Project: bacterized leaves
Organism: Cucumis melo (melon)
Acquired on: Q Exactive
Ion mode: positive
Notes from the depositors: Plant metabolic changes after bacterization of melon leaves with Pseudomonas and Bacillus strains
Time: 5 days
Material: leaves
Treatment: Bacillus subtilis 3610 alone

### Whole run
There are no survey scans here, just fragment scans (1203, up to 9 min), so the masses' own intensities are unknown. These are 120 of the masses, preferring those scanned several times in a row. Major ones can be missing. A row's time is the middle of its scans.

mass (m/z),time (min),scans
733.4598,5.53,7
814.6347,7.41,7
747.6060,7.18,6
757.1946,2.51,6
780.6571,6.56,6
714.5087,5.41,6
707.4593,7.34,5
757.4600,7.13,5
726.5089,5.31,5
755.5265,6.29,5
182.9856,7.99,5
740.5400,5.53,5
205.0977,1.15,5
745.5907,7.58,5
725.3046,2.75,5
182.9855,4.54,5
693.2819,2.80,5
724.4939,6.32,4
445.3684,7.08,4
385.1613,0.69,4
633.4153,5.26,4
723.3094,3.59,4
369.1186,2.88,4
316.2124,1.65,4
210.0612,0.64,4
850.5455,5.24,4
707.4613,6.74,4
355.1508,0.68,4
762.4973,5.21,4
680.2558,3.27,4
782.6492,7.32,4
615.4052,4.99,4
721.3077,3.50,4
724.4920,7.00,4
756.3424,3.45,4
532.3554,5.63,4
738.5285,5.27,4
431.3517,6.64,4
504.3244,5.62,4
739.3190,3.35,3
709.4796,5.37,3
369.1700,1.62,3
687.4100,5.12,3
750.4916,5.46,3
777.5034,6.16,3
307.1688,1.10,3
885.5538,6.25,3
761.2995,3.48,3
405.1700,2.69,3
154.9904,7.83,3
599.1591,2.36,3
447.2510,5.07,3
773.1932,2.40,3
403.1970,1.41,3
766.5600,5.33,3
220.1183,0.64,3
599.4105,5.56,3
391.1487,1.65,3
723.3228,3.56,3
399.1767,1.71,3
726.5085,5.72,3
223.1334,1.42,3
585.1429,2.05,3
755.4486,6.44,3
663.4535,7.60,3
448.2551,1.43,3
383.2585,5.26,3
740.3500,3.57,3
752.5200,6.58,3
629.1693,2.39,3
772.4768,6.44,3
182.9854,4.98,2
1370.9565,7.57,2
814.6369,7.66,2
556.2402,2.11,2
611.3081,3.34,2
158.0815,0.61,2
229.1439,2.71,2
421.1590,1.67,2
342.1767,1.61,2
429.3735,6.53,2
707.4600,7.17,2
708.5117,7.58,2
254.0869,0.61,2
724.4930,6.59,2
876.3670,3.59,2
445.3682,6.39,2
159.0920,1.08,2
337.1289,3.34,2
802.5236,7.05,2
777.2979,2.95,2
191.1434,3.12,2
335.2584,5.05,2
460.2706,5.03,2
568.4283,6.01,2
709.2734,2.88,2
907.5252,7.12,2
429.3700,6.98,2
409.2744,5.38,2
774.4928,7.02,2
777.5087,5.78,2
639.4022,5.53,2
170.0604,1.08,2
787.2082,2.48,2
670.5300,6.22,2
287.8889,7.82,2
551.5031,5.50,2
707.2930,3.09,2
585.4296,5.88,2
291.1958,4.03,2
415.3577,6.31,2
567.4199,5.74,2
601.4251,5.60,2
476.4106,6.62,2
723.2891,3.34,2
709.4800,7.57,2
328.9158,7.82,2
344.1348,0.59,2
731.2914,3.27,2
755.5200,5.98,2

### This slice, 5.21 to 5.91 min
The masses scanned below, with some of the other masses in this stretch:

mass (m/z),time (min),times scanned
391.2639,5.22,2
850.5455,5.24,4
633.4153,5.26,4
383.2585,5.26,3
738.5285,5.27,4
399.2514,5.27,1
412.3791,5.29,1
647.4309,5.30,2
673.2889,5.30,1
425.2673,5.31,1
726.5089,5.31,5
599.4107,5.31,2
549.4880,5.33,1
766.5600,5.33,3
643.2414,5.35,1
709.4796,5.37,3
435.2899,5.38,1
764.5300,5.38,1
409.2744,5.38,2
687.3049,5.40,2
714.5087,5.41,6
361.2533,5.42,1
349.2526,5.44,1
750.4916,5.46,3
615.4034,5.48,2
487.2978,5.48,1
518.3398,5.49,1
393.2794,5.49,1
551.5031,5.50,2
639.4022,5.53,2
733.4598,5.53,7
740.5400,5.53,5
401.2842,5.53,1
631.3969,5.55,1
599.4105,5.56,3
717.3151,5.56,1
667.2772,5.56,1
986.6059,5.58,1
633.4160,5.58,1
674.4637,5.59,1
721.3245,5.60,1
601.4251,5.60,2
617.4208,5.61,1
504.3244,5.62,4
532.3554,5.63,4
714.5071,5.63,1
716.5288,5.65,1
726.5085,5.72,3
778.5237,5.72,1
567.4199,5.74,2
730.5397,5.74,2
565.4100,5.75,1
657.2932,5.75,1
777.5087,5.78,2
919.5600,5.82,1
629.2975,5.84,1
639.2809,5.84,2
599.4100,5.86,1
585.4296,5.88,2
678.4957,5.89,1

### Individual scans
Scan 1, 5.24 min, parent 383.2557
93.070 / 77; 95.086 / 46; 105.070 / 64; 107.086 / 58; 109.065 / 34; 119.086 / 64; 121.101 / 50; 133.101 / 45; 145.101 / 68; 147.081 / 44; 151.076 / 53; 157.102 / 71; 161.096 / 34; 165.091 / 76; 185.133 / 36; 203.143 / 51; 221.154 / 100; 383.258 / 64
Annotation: Tentative formulas, best first: C20H35N2O5+, score 0.25; C18H40O6P+, score 0.15; C23H36NaO3+, score 0.08. Fragments with one fitting formula: 157.102 C12H13+, 145.101 C11H13+, 133.101 C10H13+, 121.101 C9H13+, 119.086 C9H11+, 109.065 C7H9O+, 107.086 C8H11+, 105.070 C8H9+, 95.086 C7H11+, 93.070 C7H9+.

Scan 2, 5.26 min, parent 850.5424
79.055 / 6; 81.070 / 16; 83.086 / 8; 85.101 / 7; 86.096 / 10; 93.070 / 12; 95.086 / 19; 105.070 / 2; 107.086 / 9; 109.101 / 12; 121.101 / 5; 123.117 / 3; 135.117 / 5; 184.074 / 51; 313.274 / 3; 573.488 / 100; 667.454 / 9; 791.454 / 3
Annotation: Composition C43H81NO13P+; not identified further. Likely class: Glycerophospholipids.
Peaks: m/z 79.055 C6H7+; m/z 81.070 C6H9+; m/z 83.086 C6H11+; m/z 85.101 C6H13+; m/z 93.070 C7H9+; m/z 95.086 C7H11+; m/z 107.086 C8H11+; m/z 109.101 C8H13+; m/z 121.101 C9H13+; m/z 135.117 C10H15+; m/z 184.074 C5H15NO4P+; m/z 573.488 C37H65O4+; m/z 667.454 C34H68O10P+

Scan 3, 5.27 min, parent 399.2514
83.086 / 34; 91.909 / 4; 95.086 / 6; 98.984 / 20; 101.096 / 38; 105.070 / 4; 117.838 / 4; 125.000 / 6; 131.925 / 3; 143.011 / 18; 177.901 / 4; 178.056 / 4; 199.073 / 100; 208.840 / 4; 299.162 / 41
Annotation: Tentative: Tri(butoxyethyl)phosphate (C18H39O7P, [M+H]+), CCCCOCCOP(=O)(OCCOCCCC)OCCOCCCC, or a close isomer. Class: Organic acids and derivatives > Organic phosphoric acids and derivatives.
Peaks: m/z 83.086 C6H11+; m/z 98.984 H4O4P+; m/z 101.096 C6H13O+; m/z 125.000 C2H6O4P+; m/z 143.011 C2H8O5P+; m/z 199.073 C6H16O5P+; m/z 299.162 C12H28O6P+

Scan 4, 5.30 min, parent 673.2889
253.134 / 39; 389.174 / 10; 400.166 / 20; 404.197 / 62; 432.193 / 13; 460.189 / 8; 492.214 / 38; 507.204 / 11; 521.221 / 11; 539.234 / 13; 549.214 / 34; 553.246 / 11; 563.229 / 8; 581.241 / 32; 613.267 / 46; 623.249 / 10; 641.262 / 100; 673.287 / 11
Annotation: Ion C36H41N4O9+, likely [M+H]+ of C36H40N4O9; structure open. Likely class: Tetrapyrroles and derivatives.
Peaks: m/z 253.134 C16H17N2O+; m/z 389.174 C25H25O4+; m/z 400.166 C24H22N3O3+; m/z 404.197 C24H26N3O3+; m/z 432.193 C25H26N3O4+; m/z 492.214 C27H30N3O6+; m/z 549.214 C31H33O9+; m/z 553.246 C32H33N4O5+; m/z 581.241 C33H33N4O6+ (loss of C3H8O3); m/z 613.267 C34H37N4O7+ (loss of C2H4O2); m/z 623.249 C35H35N4O7+; m/z 641.262 C35H37N4O8+ (loss of CH4O); m/z 673.287 precursor

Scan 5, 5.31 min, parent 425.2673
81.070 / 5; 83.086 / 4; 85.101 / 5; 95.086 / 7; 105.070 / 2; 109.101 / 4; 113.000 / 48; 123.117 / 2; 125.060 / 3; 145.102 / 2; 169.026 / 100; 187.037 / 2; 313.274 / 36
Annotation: Tentatively CCCCCCCCCCCCCCCC(=O)OCC(O)COP(=O)(O)OC or a related isomer (C20H41O7P, [M+H]+). Likely class: Glycerophospholipids.
Peaks: m/z 81.070 C6H9+; m/z 85.101 C6H13+; m/z 95.086 C7H11+; m/z 109.101 C8H13+; m/z 113.000 CH6O4P+; m/z 169.026 C4H10O5P+; m/z 313.274 C19H37O3+

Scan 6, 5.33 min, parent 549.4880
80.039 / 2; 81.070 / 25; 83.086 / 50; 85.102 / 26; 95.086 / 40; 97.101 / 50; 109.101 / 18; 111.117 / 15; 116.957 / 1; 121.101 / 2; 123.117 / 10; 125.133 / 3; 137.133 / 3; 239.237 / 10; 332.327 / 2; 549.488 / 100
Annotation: Composition C35H65O4+; not identified further.
Peaks: m/z 81.070 C6H9+; m/z 83.086 C6H11+; m/z 85.102 C6H13+; m/z 95.086 C7H11+; m/z 97.101 C7H13+; m/z 109.101 C8H13+; m/z 111.117 C8H15+; m/z 123.117 C9H15+; m/z 125.133 C9H17+; m/z 137.133 C10H17+; m/z 239.237 C16H31O+; m/z 549.488 precursor

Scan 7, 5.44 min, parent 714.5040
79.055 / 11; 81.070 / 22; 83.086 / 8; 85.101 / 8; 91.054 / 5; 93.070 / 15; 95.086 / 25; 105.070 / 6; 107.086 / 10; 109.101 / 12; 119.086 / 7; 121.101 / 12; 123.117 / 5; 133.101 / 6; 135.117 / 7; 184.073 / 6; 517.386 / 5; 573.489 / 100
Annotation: Composition C39H73NO8P+; not identified further. Likely class: Glycerophospholipids.
Peaks: m/z 79.055 C6H7+; m/z 81.070 C6H9+; m/z 83.086 C6H11+; m/z 85.101 C6H13+; m/z 91.054 C7H7+; m/z 93.070 C7H9+; m/z 95.086 C7H11+; m/z 105.070 C8H9+; m/z 107.086 C8H11+; m/z 109.101 C8H13+; m/z 119.086 C9H11+; m/z 121.101 C9H13+; m/z 123.117 C9H15+; m/z 133.101 C10H13+; m/z 135.117 C10H15+; m/z 184.073 C5H15NO4P+; m/z 573.489 C37H65O4+

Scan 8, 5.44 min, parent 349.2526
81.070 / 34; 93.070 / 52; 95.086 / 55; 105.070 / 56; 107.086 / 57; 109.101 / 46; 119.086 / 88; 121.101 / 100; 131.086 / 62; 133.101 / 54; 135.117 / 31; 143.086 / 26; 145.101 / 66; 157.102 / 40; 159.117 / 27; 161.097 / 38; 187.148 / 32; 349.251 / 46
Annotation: Composition C25H33O+; not identified further.
Peaks: m/z 81.070 C6H9+; m/z 93.070 C7H9+; m/z 95.086 C7H11+; m/z 105.070 C8H9+; m/z 107.086 C8H11+; m/z 109.101 C8H13+; m/z 119.086 C9H11+; m/z 121.101 C9H13+; m/z 131.086 C10H11+; m/z 133.101 C10H13+; m/z 135.117 C10H15+; m/z 143.086 C11H11+; m/z 145.101 C11H13+; m/z 157.102 C12H13+; m/z 159.117 C12H15+; m/z 161.097 C11H13O+; m/z 187.148 C14H19+; m/z 349.251 precursor
Chance of each structure: CC(C=O)=CC=CC=C(C)C=CC=C(C)C=CC1C(C)=CC(O)CC1(C)C as [M+H-H2O]+, p=0.09; CC(C=O)=CC=CC=C(C)C=CC=C(C)C=CC1C(C)=CC=CC1(C)C as [M+H]+ (in silico), p=0.04; CC(C)=CC=CC(C)=CC=CC(C)=CC=CC=C(C)C=CC=C(C)C=O as [M+H]+ (in silico), p=0.03; other, p=0.84

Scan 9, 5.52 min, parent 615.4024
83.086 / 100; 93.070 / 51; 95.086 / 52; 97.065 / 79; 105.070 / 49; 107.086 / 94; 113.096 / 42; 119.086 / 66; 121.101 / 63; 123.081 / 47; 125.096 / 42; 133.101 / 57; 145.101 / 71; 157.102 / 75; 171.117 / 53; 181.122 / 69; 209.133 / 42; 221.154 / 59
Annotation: Ion formula probably C40H55O5+. This ion alone may not settle the call.
Peaks: m/z 83.086 C6H11+; m/z 93.070 C7H9+; m/z 95.086 C7H11+; m/z 97.065 C6H9O+; m/z 105.070 C8H9+; m/z 107.086 C8H11+; m/z 113.096 C7H13O+; m/z 119.086 C9H11+; m/z 121.101 C9H13+; m/z 123.081 C8H11O+; m/z 125.096 C8H13O+; m/z 133.101 C10H13+; m/z 145.101 C11H13+; m/z 157.102 C12H13+; m/z 171.117 C13H15+; m/z 181.122 C11H17O2+; m/z 209.133 C16H17+; m/z 221.154 C14H21O2+

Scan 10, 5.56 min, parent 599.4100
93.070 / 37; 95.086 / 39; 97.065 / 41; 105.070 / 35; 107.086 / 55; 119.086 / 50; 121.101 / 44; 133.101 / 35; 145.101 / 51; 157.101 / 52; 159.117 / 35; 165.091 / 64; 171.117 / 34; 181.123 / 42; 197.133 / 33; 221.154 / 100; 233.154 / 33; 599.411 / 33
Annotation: Ion formula probably C40H55O4+.
Peaks: m/z 93.070 C7H9+; m/z 95.086 C7H11+; m/z 97.065 C6H9O+; m/z 105.070 C8H9+; m/z 107.086 C8H11+; m/z 119.086 C9H11+; m/z 121.101 C9H13+; m/z 133.101 C10H13+; m/z 145.101 C11H13+; m/z 157.101 C12H13+; m/z 159.117 C12H15+; m/z 165.091 C10H13O2+; m/z 171.117 C13H15+; m/z 181.123 C11H17O2+; m/z 197.133 C15H17+; m/z 221.154 C14H21O2+; m/z 233.154 C15H21O2+; m/z 599.411 precursor

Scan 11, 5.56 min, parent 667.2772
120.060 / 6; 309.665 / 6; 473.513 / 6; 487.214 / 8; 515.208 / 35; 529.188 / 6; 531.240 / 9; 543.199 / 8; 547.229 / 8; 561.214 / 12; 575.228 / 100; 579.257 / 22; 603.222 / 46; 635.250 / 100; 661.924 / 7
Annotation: Ion C37H39N4O8+, likely [M+H]+ of C37H38N4O8; structure open. Likely class: Tetrapyrroles and derivatives.
Peaks: m/z 487.214 C31H27N4O2+; m/z 529.188 C31H29O8+; m/z 561.214 C33H29N4O5+; m/z 575.228 C34H31N4O5+ (loss of C3H8O3); m/z 635.250 C36H35N4O7+ (loss of CH4O)

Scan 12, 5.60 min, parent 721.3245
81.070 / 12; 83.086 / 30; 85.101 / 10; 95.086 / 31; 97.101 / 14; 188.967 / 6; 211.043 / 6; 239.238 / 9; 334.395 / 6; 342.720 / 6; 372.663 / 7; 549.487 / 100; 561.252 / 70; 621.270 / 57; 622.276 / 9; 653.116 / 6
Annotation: Ion C41H45N4O8+, likely [M+H]+ of C41H44N4O8; structure open. This scan alone may not settle the call.
Peaks: m/z 81.070 C6H9+; m/z 83.086 C6H11+; m/z 85.101 C6H13+; m/z 95.086 C7H11+; m/z 97.101 C7H13+; m/z 239.238 C16H31O+; m/z 621.270 C36H37N4O6+

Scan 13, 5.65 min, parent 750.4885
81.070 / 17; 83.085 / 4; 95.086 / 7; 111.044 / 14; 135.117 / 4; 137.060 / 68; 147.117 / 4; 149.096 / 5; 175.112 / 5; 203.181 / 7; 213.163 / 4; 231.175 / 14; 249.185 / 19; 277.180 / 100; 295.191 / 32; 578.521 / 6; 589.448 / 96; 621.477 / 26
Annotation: Fragments with one fitting formula: 111.044 C6H7O2+, 95.086 C7H11+, 81.070 C6H9+.

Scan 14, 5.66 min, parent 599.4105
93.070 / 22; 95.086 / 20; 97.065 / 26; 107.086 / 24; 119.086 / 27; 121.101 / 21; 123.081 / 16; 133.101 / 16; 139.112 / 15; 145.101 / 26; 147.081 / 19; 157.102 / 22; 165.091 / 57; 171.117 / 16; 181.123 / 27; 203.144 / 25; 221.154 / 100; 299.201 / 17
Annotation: Ion formula probably C40H55O4+.
Peaks: m/z 93.070 C7H9+; m/z 95.086 C7H11+; m/z 97.065 C6H9O+; m/z 107.086 C8H11+; m/z 119.086 C9H11+; m/z 121.101 C9H13+; m/z 123.081 C8H11O+; m/z 133.101 C10H13+; m/z 139.112 C9H15O+; m/z 145.101 C11H13+; m/z 147.081 C10H11O+; m/z 157.102 C12H13+; m/z 165.091 C10H13O2+; m/z 171.117 C13H15+; m/z 181.123 C11H17O2+; m/z 203.144 C14H19O+; m/z 221.154 C14H21O2+; m/z 299.201 C20H27O2+

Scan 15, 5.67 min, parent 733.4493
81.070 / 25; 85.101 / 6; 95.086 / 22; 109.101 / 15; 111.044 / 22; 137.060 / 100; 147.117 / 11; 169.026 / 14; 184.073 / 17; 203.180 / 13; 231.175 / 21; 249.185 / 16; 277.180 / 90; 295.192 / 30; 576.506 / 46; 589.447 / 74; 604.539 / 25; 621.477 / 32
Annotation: Fragments with one fitting formula: 147.117 C11H15+, 111.044 C6H7O2+, 109.101 C8H13+, 95.086 C7H11+, 85.101 C6H13+, 81.070 C6H9+.

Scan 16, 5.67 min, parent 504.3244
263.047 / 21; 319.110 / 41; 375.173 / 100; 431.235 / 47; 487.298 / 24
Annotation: Tentatively CC(C)(C)c1cc2c(c(C(C)(C)C)c1)OP(=O)(O)Oc1c(cc(C(C)(C)C)cc1C(C)(C)C)C2 (C29H43O4P, [M+NH4]+).
Peaks: m/z 263.047 C13H12O4P+; m/z 319.110 C17H20O4P+; m/z 375.173 C21H28O4P+; m/z 431.235 C25H36O4P+ (loss of C4H11N); m/z 487.298 C29H44O4P+ (loss of NH3)
Chance of each structure for C29H43O4P [M+NH4]+: CC(C)(C)c1cc2c(c(C(C)(C)C)c1)OP(=O)(O)Oc1c(cc(C(C)(C)C)cc1C(C)(C)C)C2, p=0.63; other, p=0.37

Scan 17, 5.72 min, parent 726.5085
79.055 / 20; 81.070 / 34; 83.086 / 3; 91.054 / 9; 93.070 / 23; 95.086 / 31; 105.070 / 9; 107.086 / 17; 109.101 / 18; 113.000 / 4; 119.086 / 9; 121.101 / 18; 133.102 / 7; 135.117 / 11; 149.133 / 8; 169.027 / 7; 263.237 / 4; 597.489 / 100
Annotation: Tentatively CCC=CCC=CCC=CCCCCCCCC(=O)OC(COC(=O)CCCCCCCC=CCC=CCCCCC)COP(=O)(O)OC or a related isomer (C40H69O8P, [M+NH4]+). Likely class: Glycerophospholipids.
Peaks: m/z 79.055 C6H7+; m/z 81.070 C6H9+; m/z 91.054 C7H7+; m/z 93.070 C7H9+; m/z 95.086 C7H11+; m/z 105.070 C8H9+; m/z 107.086 C8H11+; m/z 109.101 C8H13+; m/z 119.086 C9H11+; m/z 121.101 C9H13+; m/z 133.102 C10H13+; m/z 135.117 C10H15+; m/z 149.133 C11H17+; m/z 169.027 C4H10O5P+; m/z 597.489 C39H65O4+

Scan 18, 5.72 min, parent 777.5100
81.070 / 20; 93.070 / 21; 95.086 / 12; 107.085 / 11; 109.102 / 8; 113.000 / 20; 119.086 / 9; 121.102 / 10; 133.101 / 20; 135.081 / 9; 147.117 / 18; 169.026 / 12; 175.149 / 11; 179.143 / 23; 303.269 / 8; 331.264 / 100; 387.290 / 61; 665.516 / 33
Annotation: Fragments with one fitting formula: 147.117 C11H15+, 135.081 C9H11O+, 133.101 C10H13+, 121.102 C9H13+, 119.086 C9H11+, 109.102 C8H13+, 107.085 C8H11+, 95.086 C7H11+, 93.070 C7H9+, 81.070 C6H9+.

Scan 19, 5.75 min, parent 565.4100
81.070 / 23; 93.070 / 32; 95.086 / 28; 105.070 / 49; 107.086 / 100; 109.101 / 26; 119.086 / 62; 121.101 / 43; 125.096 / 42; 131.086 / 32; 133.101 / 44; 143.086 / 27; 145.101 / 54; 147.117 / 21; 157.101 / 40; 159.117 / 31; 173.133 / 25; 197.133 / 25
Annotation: Ion formula probably C33H57O7+.
Peaks: m/z 81.070 C6H9+; m/z 93.070 C7H9+; m/z 95.086 C7H11+; m/z 105.070 C8H9+; m/z 107.086 C8H11+; m/z 109.101 C8H13+; m/z 119.086 C9H11+; m/z 121.101 C9H13+; m/z 125.096 C8H13O+; m/z 131.086 C10H11+; m/z 133.101 C10H13+; m/z 143.086 C11H11+; m/z 145.101 C11H13+; m/z 147.117 C11H15+; m/z 157.101 C12H13+; m/z 159.117 C12H15+; m/z 173.133 C13H17+; m/z 197.133 C15H17+

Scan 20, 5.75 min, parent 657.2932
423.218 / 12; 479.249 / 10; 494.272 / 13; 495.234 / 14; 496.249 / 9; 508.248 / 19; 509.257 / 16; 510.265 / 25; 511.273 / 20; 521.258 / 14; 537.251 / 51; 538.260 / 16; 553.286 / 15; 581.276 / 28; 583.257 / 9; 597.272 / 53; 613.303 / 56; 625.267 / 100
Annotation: Ion C36H41N4O8+, likely [M+H]+ of C36H40N4O8; structure open. Likely class: Tetrapyrroles and derivatives.
Peaks: m/z 494.272 C33H36NO3+; m/z 496.249 C32H34NO4+; m/z 508.248 C33H34NO4+; m/z 510.265 C33H36NO4+; m/z 511.273 C33H37NO4+•; m/z 521.258 C34H35NO4+•; m/z 538.260 C34H36NO5+; m/z 581.276 C34H37N4O5+ (loss of C2H4O3); m/z 597.272 C34H37N4O6+ (loss of C2H4O2); m/z 613.303 C35H41N4O6+ (loss of CO2); m/z 625.267 C35H37N4O7+ (loss of CH4O)

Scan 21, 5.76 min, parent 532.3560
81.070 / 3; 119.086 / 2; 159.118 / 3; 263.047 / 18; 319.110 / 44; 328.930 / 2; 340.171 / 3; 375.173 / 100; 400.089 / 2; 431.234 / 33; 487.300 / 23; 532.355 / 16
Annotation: Tentative formulas, best first: C31H51NO4P+, score 0.86. The first would be C31H50NO4P as [M+H]+. Under C31H51NO4P+: fragments: 431.234 C25H36O4P+, 375.173 C21H28O4P+, 319.110 C17H20O4P+, 263.047 C13H12O4P+.

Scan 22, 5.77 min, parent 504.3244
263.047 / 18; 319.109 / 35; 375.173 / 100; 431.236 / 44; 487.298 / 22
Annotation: Tentatively CC(C)(C)c1cc2c(c(C(C)(C)C)c1)OP(=O)(O)Oc1c(cc(C(C)(C)C)cc1C(C)(C)C)C2 (C29H43O4P, [M+NH4]+).
Peaks: m/z 263.047 C13H12O4P+; m/z 319.109 C17H20O4P+; m/z 375.173 C21H28O4P+; m/z 431.236 C25H36O4P+ (loss of C4H11N); m/z 487.298 C29H44O4P+ (loss of NH3)
Chance of each structure for C29H43O4P [M+NH4]+: CC(C)(C)c1cc2c(c(C(C)(C)C)c1)OP(=O)(O)Oc1c(cc(C(C)(C)C)cc1C(C)(C)C)C2, p=0.63; other, p=0.37

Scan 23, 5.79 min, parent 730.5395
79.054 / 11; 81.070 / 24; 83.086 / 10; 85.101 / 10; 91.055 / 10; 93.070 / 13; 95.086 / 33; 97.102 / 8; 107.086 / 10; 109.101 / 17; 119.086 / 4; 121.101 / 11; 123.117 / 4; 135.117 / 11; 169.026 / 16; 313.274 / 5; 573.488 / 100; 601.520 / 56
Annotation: Ion formula probably C40H77NO8P+.
Peaks: m/z 79.054 C6H7+; m/z 81.070 C6H9+; m/z 83.086 C6H11+; m/z 85.101 C6H13+; m/z 91.055 C7H7+; m/z 93.070 C7H9+; m/z 95.086 C7H11+; m/z 97.102 C7H13+; m/z 107.086 C8H11+; m/z 109.101 C8H13+; m/z 119.086 C9H11+; m/z 121.101 C9H13+; m/z 123.117 C9H15+; m/z 135.117 C10H15+; m/z 169.026 C4H10O5P+; m/z 313.274 C19H37O3+; m/z 573.488 C37H65O4+; m/z 601.520 C39H69O4+

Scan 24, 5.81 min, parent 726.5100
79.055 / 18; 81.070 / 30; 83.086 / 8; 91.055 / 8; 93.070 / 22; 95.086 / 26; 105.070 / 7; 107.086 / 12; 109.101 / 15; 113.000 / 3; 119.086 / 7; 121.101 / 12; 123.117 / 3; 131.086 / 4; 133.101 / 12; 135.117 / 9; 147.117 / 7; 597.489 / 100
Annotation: Tentatively CCC=CCC=CCC=CCCCCCCCC(=O)OC(COC(=O)CCCCCCCC=CCC=CCCCCC)COP(=O)(O)OC or a related isomer (C40H69O8P, [M+NH4]+). Likely class: Glycerophospholipids.
Peaks: m/z 79.055 C6H7+; m/z 81.070 C6H9+; m/z 83.086 C6H11+; m/z 91.055 C7H7+; m/z 93.070 C7H9+; m/z 95.086 C7H11+; m/z 105.070 C8H9+; m/z 107.086 C8H11+; m/z 109.101 C8H13+; m/z 119.086 C9H11+; m/z 121.101 C9H13+; m/z 131.086 C10H11+; m/z 133.101 C10H13+; m/z 135.117 C10H15+; m/z 147.117 C11H15+; m/z 597.489 C39H65O4+

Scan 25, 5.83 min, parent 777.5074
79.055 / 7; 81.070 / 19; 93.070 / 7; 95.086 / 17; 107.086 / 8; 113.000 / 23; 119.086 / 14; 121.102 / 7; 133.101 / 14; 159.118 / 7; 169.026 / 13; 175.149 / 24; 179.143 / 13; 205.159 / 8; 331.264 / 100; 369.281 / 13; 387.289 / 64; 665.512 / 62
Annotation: Fragments with one fitting formula: 159.118 C12H15+, 133.101 C10H13+, 121.102 C9H13+, 119.086 C9H11+, 107.086 C8H11+, 95.086 C7H11+, 93.070 C7H9+, 81.070 C6H9+, 79.055 C6H7+.

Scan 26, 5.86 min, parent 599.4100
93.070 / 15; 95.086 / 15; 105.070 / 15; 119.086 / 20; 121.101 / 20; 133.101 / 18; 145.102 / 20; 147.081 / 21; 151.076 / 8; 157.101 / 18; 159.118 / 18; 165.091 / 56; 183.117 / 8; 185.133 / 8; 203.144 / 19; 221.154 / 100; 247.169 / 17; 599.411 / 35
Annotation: Ion formula probably C40H55O4+.
Peaks: m/z 93.070 C7H9+; m/z 95.086 C7H11+; m/z 105.070 C8H9+; m/z 119.086 C9H11+; m/z 121.101 C9H13+; m/z 133.101 C10H13+; m/z 145.102 C11H13+; m/z 147.081 C10H11O+; m/z 151.076 C9H11O2+; m/z 157.101 C12H13+; m/z 159.118 C12H15+; m/z 165.091 C10H13O2+; m/z 183.117 C14H15+; m/z 185.133 C14H17+; m/z 203.144 C14H19O+; m/z 221.154 C14H21O2+; m/z 247.169 C16H23O2+; m/z 599.411 precursor

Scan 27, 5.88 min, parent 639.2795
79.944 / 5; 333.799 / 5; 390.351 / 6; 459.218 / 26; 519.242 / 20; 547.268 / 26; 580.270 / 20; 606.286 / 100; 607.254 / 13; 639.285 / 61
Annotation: Neutral losses: CH4O to 607.254, C6H12O6 to 459.218.

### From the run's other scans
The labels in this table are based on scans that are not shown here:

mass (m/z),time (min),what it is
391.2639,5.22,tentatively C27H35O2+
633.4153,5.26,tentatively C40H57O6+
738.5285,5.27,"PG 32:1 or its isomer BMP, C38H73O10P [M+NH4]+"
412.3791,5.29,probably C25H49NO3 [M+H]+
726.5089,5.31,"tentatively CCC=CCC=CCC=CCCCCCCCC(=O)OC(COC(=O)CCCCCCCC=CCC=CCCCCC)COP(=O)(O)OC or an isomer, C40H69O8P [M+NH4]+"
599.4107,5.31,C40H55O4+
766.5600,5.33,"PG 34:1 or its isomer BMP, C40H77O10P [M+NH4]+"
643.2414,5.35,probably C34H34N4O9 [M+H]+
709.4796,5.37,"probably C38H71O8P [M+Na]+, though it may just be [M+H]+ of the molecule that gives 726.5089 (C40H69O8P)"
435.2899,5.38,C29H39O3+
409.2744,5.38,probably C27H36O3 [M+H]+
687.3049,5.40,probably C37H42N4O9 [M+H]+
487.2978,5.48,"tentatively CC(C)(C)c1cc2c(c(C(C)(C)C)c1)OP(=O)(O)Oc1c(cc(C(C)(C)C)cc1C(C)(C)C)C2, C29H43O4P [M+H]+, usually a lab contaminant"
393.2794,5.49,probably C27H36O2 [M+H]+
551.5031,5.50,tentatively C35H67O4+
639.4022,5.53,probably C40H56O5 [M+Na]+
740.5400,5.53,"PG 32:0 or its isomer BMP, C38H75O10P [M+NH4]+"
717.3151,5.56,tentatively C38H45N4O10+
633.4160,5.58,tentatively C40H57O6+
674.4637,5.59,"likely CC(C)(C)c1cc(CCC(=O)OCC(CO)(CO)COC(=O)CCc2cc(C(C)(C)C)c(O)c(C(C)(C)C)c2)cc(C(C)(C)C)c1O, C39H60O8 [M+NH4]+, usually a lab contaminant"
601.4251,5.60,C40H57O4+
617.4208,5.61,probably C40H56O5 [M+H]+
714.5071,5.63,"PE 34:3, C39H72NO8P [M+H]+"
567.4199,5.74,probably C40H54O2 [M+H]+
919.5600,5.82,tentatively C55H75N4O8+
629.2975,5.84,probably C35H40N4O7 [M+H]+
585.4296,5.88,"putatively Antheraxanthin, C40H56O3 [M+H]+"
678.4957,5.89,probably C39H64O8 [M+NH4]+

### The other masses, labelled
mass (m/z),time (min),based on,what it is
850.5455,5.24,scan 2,C43H81NO13P+
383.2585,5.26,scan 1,not assigned
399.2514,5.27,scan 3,"tentatively Tri(butoxyethyl)phosphate or an isomer, C18H39O7P [M+H]+, usually a lab contaminant"
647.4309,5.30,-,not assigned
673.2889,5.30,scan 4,probably C36H40N4O9 [M+H]+
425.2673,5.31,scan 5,"tentatively CCCCCCCCCCCCCCCC(=O)OCC(O)COP(=O)(O)OC or an isomer, C20H41O7P [M+H]+"
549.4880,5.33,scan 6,C35H65O4+
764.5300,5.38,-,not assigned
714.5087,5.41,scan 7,C39H73NO8P+
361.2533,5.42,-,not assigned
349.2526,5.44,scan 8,C25H33O+
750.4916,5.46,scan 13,not assigned
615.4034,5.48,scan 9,tentatively C40H55O5+
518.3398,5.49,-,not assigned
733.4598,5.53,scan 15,not assigned
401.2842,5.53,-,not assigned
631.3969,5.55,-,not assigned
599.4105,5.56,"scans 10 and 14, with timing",probably [M+H-H2O]+ of the molecule that gives 617.4208 (C40H56O5)
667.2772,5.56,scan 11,probably C37H38N4O8 [M+H]+
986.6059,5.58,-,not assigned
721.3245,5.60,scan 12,probably C41H44N4O8 [M+H]+
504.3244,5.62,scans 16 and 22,"tentatively CC(C)(C)c1cc2c(c(C(C)(C)C)c1)OP(=O)(O)Oc1c(cc(C(C)(C)C)cc1C(C)(C)C)C2, C29H43O4P [M+NH4]+, usually a lab contaminant"
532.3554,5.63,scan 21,not assigned
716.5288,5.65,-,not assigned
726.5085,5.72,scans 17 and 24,"tentatively CCC=CCC=CCC=CCCCCCCCC(=O)OC(COC(=O)CCCCCCCC=CCC=CCCCCC)COP(=O)(O)OC or an isomer, C40H69O8P [M+NH4]+"
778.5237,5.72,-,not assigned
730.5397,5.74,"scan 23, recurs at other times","tentatively C40H77NO8P+ (perhaps background, or a peak's tail)"
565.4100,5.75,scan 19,tentatively C33H57O7+
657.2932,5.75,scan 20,probably C36H40N4O8 [M+H]+
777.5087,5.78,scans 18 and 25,not assigned
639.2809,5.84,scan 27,not assigned
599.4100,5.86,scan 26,tentatively C40H55O4+

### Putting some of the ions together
- At 5.61 min, 2 masses probably come from one molecule, C40H56O5: 617.4208 [M+H]+ and 599.4105 [M+H-H2O]+.